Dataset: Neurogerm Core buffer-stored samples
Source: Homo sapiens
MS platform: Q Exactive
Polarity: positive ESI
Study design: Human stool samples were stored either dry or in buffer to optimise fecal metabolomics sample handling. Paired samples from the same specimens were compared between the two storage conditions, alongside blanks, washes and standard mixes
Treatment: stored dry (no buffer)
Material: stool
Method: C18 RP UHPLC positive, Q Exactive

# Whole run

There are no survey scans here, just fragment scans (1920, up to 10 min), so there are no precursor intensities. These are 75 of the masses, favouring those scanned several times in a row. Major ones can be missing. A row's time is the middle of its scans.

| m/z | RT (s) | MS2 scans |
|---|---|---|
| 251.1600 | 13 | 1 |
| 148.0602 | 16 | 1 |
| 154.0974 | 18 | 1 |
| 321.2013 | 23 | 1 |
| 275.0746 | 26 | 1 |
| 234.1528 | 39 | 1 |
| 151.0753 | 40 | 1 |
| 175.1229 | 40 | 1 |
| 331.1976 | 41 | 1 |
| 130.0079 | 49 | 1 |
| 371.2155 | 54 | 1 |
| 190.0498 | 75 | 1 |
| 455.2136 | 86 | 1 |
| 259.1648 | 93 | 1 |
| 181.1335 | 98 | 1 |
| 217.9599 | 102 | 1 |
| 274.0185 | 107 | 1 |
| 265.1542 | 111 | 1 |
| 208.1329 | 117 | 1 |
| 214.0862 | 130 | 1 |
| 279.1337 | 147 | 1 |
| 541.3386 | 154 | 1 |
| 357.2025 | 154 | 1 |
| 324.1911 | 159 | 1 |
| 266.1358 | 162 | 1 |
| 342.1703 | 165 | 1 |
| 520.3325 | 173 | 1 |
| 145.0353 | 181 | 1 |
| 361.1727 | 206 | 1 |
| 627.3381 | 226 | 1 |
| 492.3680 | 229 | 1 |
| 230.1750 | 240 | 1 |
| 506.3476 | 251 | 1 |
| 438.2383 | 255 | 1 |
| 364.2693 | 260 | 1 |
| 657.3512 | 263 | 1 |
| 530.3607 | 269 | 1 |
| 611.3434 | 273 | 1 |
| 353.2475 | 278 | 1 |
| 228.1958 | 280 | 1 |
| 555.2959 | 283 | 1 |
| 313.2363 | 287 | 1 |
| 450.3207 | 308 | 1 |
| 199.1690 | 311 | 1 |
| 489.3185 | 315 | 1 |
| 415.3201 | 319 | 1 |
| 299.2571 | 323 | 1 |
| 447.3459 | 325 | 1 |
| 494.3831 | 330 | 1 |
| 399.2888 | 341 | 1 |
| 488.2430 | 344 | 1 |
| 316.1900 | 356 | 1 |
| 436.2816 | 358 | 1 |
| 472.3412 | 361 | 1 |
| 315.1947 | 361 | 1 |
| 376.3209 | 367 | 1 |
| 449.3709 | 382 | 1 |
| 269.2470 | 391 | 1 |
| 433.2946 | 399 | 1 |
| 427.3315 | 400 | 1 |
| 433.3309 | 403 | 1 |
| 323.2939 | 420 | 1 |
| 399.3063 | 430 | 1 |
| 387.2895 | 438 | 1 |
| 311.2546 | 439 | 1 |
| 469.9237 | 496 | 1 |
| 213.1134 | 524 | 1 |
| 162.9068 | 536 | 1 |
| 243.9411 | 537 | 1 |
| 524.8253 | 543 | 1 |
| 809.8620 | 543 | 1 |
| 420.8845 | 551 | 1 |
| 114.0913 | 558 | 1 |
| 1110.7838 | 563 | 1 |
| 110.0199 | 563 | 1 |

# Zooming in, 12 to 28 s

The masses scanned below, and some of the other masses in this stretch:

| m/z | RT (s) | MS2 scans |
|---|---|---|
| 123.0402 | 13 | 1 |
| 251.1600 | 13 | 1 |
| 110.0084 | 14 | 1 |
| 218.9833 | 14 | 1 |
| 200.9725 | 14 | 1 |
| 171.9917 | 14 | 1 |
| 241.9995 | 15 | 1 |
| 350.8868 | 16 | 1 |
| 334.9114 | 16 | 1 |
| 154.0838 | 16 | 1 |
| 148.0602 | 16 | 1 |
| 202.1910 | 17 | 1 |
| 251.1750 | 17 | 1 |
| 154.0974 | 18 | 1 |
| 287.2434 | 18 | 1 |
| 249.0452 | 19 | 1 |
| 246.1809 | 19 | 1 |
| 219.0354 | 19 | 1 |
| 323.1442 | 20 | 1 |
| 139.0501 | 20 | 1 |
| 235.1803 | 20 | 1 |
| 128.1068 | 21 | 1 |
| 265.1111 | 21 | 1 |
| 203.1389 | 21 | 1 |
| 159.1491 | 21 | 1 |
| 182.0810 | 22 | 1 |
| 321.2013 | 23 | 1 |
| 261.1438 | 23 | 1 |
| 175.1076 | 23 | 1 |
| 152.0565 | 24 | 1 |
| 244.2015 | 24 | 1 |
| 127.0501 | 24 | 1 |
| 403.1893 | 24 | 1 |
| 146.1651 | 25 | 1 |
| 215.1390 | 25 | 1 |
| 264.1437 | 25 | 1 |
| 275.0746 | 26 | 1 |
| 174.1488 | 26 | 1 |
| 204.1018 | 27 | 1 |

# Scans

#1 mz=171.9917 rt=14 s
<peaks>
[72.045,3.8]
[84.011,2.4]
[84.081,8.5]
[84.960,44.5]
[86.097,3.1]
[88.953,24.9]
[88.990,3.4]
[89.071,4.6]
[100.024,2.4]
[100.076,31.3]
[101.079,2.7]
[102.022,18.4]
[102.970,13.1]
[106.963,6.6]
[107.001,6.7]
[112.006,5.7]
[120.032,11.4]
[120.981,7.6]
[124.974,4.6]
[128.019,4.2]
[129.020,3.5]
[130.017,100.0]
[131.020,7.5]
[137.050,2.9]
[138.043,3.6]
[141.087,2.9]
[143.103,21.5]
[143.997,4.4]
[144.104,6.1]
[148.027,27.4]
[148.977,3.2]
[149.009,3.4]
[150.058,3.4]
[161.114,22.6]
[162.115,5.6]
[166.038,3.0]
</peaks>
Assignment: Not annotated.

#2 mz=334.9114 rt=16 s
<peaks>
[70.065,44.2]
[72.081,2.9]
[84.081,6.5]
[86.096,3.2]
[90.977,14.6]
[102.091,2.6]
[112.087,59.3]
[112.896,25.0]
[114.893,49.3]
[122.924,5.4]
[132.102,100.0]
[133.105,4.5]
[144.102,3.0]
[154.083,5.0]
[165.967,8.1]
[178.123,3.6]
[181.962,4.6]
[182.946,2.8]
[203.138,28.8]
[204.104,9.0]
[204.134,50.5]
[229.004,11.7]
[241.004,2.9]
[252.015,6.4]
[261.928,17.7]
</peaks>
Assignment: Fragments with one fitting formula: 132.102 C6H14NO2+, 112.087 C5H10N3+, 84.081 C5H10N+, 70.065 C4H8N+. Possible markers: 70.065 (proline immonium).

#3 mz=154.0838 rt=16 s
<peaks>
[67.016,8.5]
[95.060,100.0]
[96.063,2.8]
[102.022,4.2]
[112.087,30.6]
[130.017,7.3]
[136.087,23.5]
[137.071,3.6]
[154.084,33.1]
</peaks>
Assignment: Composition C6H13NNaO2+; not identified further. This ion alone may not settle the call. Some main peaks are unassigned, so the spectrum may be mixed.

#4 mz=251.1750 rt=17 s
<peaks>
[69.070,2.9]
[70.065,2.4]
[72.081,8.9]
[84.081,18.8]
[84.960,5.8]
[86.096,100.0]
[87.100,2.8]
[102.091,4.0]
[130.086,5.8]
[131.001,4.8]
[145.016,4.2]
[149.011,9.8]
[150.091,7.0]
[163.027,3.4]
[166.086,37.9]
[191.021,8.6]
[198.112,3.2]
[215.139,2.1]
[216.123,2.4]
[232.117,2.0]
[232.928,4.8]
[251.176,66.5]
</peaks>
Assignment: C14H23N2O2+; most likely C14H22N2O2 as [M+H]+. No structure assigned. Confidence 0.76.
Peak formulas, by exact mass: 251.176: precursor; 166.086: C9H12NO2+; 150.091: C9H12NO+; 130.086: C6H12NO2+; 102.091: C5H12NO+; 86.096: C5H12N+; 84.081: C5H10N+; 72.081: C4H10N+

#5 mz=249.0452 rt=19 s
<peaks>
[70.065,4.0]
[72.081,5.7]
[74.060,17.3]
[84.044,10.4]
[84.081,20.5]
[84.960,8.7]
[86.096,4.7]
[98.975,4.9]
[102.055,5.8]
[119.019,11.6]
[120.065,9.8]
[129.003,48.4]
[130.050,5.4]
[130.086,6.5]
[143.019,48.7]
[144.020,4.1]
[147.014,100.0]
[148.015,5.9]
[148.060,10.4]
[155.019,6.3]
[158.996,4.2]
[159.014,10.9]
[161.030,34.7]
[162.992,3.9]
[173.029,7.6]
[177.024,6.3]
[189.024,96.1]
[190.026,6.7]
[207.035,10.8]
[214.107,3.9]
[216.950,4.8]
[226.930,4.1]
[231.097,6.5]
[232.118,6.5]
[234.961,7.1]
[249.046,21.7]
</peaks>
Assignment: Mass differences fit C2H2O to 207.035, C2H4O2 to 189.024.

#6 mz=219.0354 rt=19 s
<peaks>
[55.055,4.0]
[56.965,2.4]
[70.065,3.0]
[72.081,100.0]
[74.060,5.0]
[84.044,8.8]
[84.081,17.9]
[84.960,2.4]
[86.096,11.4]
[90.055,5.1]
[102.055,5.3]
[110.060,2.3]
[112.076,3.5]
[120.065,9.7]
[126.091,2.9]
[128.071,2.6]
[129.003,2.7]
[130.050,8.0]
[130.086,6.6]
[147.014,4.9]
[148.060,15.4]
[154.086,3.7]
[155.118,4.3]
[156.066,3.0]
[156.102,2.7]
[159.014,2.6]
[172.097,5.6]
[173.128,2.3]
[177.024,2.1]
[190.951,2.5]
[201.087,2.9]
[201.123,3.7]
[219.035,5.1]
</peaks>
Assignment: Unknown.

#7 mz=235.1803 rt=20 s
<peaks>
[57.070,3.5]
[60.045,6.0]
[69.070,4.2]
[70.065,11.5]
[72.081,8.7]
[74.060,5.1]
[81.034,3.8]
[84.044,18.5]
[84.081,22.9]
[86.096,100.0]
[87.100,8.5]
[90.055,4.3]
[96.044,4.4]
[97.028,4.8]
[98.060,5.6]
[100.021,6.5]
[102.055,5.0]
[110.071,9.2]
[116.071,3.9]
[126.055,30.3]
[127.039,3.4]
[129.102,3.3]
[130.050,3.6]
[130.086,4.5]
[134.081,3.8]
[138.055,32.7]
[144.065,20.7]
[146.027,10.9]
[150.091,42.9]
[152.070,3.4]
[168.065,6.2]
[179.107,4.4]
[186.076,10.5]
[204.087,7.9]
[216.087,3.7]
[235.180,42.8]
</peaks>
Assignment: Ion formula probably C14H23N2O+. Confidence 0.84.
Peak formulas, by exact mass: 235.180: precursor; 150.091: C9H12NO+; 98.060: C5H8NO+; 96.044: C5H6NO+; 86.096: C5H12N+; 84.081: C5H10N+; 84.044: C4H6NO+; 74.060: C3H8NO+; 72.081: C4H10N+; 70.065: C4H8N+; 69.070: C5H9+; 60.045: C2H6NO+

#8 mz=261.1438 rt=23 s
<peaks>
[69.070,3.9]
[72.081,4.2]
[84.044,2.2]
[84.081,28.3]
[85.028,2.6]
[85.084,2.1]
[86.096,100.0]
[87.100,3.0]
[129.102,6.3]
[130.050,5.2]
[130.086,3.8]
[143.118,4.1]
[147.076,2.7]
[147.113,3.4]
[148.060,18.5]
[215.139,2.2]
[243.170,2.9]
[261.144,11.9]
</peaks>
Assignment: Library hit: Leu-Glu; C11H20N2O5; [M+H]+; CC(C)CC(N)C(=O)NC(CCC(=O)O)C(=O)O. A positional isomer or stereoisomer could give the same spectrum. (Organic acids and derivatives > Carboxylic acids and derivatives).
Peak formulas, by exact mass: 261.144: precursor; 215.139: C10H19N2O3+; 148.060: C5H10NO4+; 147.113: C6H15N2O2+; 147.076: C5H11N2O3+; 143.118: C7H15N2O+; 130.086: C6H12NO2+; 130.050: C5H8NO3+; 129.102: C6H13N2O+; 86.096: C5H12N+; 85.028: C4H5O2+; 84.081: C5H10N+; 84.044: C4H6NO+; 72.081: C4H10N+; 69.070: C5H9+

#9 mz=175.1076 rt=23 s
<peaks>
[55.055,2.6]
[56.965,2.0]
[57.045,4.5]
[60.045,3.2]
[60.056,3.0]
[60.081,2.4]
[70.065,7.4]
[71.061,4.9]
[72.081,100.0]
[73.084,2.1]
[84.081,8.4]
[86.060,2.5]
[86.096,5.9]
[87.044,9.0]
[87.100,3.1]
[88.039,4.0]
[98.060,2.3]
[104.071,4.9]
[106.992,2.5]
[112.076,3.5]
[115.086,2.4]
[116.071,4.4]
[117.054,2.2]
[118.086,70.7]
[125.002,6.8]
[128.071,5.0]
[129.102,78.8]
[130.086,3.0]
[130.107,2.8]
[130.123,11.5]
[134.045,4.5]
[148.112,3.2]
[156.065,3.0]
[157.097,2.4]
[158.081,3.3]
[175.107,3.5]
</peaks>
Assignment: Level 2: Gly-Val | C7H14N2O3 | [M+H]+ | CC(C)C(NC(=O)CN)C(=O)O. Class: Organic acids and derivatives / Carboxylic acids and derivatives.
Peak formulas, by exact mass: 175.107: precursor; 157.097: C7H13N2O2+; 130.086: C6H12NO2+; 129.102: C6H13N2O+; 128.071: C6H10NO2+; 118.086: C5H12NO2+; 116.071: C5H10NO2+; 115.086: C5H11N2O+; 104.071: C4H10NO2+; 98.060: C5H8NO+; 87.044: C4H7O2+; 86.096: C5H12N+; 84.081: C5H10N+; 72.081: C4H10N+ valine immonium; 70.065: C4H8N+; 55.055: C4H7+

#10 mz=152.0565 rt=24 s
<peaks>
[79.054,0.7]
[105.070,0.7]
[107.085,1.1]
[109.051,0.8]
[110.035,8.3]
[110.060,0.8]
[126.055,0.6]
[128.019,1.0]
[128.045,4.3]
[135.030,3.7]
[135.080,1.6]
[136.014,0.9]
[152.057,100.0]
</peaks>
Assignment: Composition C5H6N5O+; not identified further. Confidence 1.00. Class: Imidazopyrimidines.
Peak formulas, by exact mass: 152.057: precursor; 135.030: C5H3N4O+; 110.035: C4H4N3O+; 109.051: C4H5N4+

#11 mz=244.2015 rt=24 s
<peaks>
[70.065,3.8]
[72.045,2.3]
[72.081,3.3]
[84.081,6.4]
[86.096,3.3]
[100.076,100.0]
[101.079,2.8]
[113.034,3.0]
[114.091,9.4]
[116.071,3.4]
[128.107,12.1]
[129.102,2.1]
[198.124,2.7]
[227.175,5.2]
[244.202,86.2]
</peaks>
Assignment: C12H26N3O2+; most likely C12H25N3O2 as [M+H]+. No structure assigned. Confidence 0.98. Class: Carboxylic acids and derivatives.
Peak formulas, by exact mass: 244.202: precursor; 227.175: C12H23N2O2+; 128.107: C7H14NO+; 114.091: C6H12NO+; 100.076: C5H10NO+; 84.081: C5H10N+
Structure candidates for C12H25N3O2 [M+H]+, most likely first: 0.17 CCC(=O)NCCCCNCCCNC(C)=O (in silico); 0.04 CCC(=O)NCCCNCCCCNC(C)=O (in silico); 0.79 none of these

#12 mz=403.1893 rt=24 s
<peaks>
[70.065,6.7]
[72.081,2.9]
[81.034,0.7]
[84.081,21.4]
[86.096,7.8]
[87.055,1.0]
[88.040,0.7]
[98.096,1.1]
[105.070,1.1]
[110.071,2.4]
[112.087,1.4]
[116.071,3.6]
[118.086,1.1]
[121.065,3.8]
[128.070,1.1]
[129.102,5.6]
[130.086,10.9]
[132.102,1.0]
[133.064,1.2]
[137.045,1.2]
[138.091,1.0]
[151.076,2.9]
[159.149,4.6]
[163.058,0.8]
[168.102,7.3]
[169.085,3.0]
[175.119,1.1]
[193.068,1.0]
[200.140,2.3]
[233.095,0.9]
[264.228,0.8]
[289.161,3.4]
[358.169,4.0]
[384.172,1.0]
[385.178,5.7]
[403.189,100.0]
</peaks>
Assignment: Mass differences fit CH3NO to 358.169. Fragments with one fitting formula: 130.086 C6H12NO2+, 129.102 C6H13N2O+, 121.065 C8H9O+, 118.086 C5H12NO2+, 116.071 C5H10NO2+, 112.087 C5H10N3+, 110.071 C5H8N3+, 105.070 C8H9+, 98.096 C6H12N+, 86.096 C5H12N+, 84.081 C5H10N+, 72.081 C4H10N+, 70.065 C4H8N+. Possible markers: 86.096 (leucine or isoleucine immonium), 84.081 (lysine or pipecolate immonium), 70.065 (proline immonium). Ranked ion formulas (unconfirmed): C21H28ClN4O2+, score 0.42.

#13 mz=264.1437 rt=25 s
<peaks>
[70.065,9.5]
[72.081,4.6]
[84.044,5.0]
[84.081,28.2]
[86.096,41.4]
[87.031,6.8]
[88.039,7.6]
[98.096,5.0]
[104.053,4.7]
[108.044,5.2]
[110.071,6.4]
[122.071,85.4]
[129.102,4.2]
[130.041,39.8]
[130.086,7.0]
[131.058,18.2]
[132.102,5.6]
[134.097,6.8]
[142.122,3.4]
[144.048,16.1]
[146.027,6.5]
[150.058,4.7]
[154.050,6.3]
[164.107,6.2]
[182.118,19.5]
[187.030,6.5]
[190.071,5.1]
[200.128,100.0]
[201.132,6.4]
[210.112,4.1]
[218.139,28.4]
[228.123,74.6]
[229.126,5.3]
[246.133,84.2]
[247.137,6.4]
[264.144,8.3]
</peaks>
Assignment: C11H22NO6+; most likely C11H21NO6 as [M+H]+. No structure assigned. Confidence 0.96. Class: Carboxylic acids and derivatives.
Peak formulas, by exact mass: 264.144: precursor; 246.133: C11H20NO5+; 228.123: C11H18NO4+; 218.139: C10H20NO4+; 210.112: C11H16NO3+; 200.128: C10H18NO3+; 190.071: C7H12NO5+; 182.118: C10H16NO2+; 164.107: C10H14NO+; 134.097: C9H12N+; 132.102: C6H14NO2+; 130.086: C6H12NO2+; 130.041: C9H6O+•; 108.044: C6H6NO+; 98.096: C6H12N+; 88.039: C3H6NO2+; 86.096: C5H12N+; 84.081: C5H10N+; 84.044: C4H6NO+; 72.081: C4H10N+; 70.065: C4H8N+
Structure candidates for C11H21NO6 [M+H]+, most likely first: 0.19 CC(C)CC(NCC(=O)C(O)C(O)CO)C(=O)O; 0.06 CC(C)CC(NCC1(O)OCC(O)C1O)C(=O)O (in silico); 0.75 none of these

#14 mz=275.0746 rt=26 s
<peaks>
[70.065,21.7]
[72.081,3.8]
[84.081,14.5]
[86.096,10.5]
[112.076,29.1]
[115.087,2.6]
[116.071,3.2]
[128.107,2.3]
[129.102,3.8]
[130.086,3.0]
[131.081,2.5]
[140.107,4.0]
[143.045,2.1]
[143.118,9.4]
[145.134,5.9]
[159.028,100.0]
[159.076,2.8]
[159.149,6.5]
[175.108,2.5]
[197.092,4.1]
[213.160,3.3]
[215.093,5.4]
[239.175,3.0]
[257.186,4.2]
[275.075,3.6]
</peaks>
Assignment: [M+Na]+ of C10H12N4O4, probably Deoxyinosine, O=c1[nH]cnc2c1ncn2C1CC(O)C(CO)O1. Confidence 0.71. Class: Purine nucleosides.
Peak formulas, by exact mass: 275.075: precursor; 159.028: C5H4N4NaO+; 112.076: C6H10NO+; 84.081: C5H10N+; 70.065: C4H8N+
Structure candidates for C10H12N4O4 [M+Na]+, most likely first: 0.71 Deoxyinosine, O=c1[nH]cnc2c1ncn2C1CC(O)C(CO)O1; 0.29 none of these

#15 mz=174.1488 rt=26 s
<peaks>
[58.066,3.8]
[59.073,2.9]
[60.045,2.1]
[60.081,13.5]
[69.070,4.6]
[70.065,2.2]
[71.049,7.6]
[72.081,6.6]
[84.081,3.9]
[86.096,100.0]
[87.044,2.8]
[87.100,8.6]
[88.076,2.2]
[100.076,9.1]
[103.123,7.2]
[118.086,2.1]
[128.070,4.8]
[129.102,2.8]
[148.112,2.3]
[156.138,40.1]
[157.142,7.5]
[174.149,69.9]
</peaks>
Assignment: Composition C9H20NO2+; not identified further. Confidence 0.99.
Peak formulas, by exact mass: 174.149: precursor; 156.138: C9H18NO+; 100.076: C5H10NO+; 86.096: C5H12N+; 72.081: C4H10N+; 71.049: C4H7O+; 69.070: C5H9+; 60.081: C3H10N+

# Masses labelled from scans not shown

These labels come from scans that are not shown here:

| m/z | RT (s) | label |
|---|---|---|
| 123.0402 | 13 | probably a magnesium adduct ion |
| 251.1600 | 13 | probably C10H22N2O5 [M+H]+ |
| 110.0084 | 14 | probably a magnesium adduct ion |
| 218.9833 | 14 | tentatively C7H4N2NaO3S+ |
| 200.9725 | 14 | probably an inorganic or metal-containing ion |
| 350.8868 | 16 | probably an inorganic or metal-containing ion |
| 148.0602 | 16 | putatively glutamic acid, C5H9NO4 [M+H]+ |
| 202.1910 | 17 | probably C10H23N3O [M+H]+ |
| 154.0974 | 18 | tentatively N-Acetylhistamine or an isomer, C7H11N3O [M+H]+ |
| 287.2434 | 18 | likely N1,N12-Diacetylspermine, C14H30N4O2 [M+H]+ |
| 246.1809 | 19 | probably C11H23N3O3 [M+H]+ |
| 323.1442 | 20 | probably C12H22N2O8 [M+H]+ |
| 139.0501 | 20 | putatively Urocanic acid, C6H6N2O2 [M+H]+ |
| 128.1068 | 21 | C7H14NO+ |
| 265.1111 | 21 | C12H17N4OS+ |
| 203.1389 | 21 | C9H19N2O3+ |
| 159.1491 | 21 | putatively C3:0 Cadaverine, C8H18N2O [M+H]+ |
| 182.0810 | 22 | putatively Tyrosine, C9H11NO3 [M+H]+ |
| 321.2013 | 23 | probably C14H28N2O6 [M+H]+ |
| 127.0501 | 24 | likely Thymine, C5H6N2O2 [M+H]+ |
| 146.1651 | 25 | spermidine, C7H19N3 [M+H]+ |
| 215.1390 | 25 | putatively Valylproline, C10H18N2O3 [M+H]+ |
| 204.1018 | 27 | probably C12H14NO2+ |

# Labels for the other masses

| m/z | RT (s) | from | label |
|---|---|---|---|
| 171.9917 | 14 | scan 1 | no label |
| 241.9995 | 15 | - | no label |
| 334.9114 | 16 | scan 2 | no label |
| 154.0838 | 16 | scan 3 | probably C6H13NNaO2+ (the spectrum may be mixed) |
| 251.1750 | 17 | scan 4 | probably C14H22N2O2 [M+H]+ |
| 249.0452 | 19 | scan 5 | no label |
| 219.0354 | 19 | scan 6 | no label |
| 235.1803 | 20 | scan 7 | tentatively C14H23N2O+ |
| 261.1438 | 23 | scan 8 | putatively Leu-Glu or an isomer, C11H20N2O5 [M+H]+ |
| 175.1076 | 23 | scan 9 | putatively Gly-Val, C7H14N2O3 [M+H]+ |
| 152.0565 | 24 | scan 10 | C5H6N5O+ |
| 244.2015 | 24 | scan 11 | probably C12H25N3O2 [M+H]+ |
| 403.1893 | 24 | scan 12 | no label |
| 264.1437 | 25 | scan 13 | probably C11H21NO6 [M+H]+ |
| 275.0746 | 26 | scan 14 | likely Deoxyinosine, C10H12N4O4 [M+Na]+ |
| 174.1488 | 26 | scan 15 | C9H20NO2+ |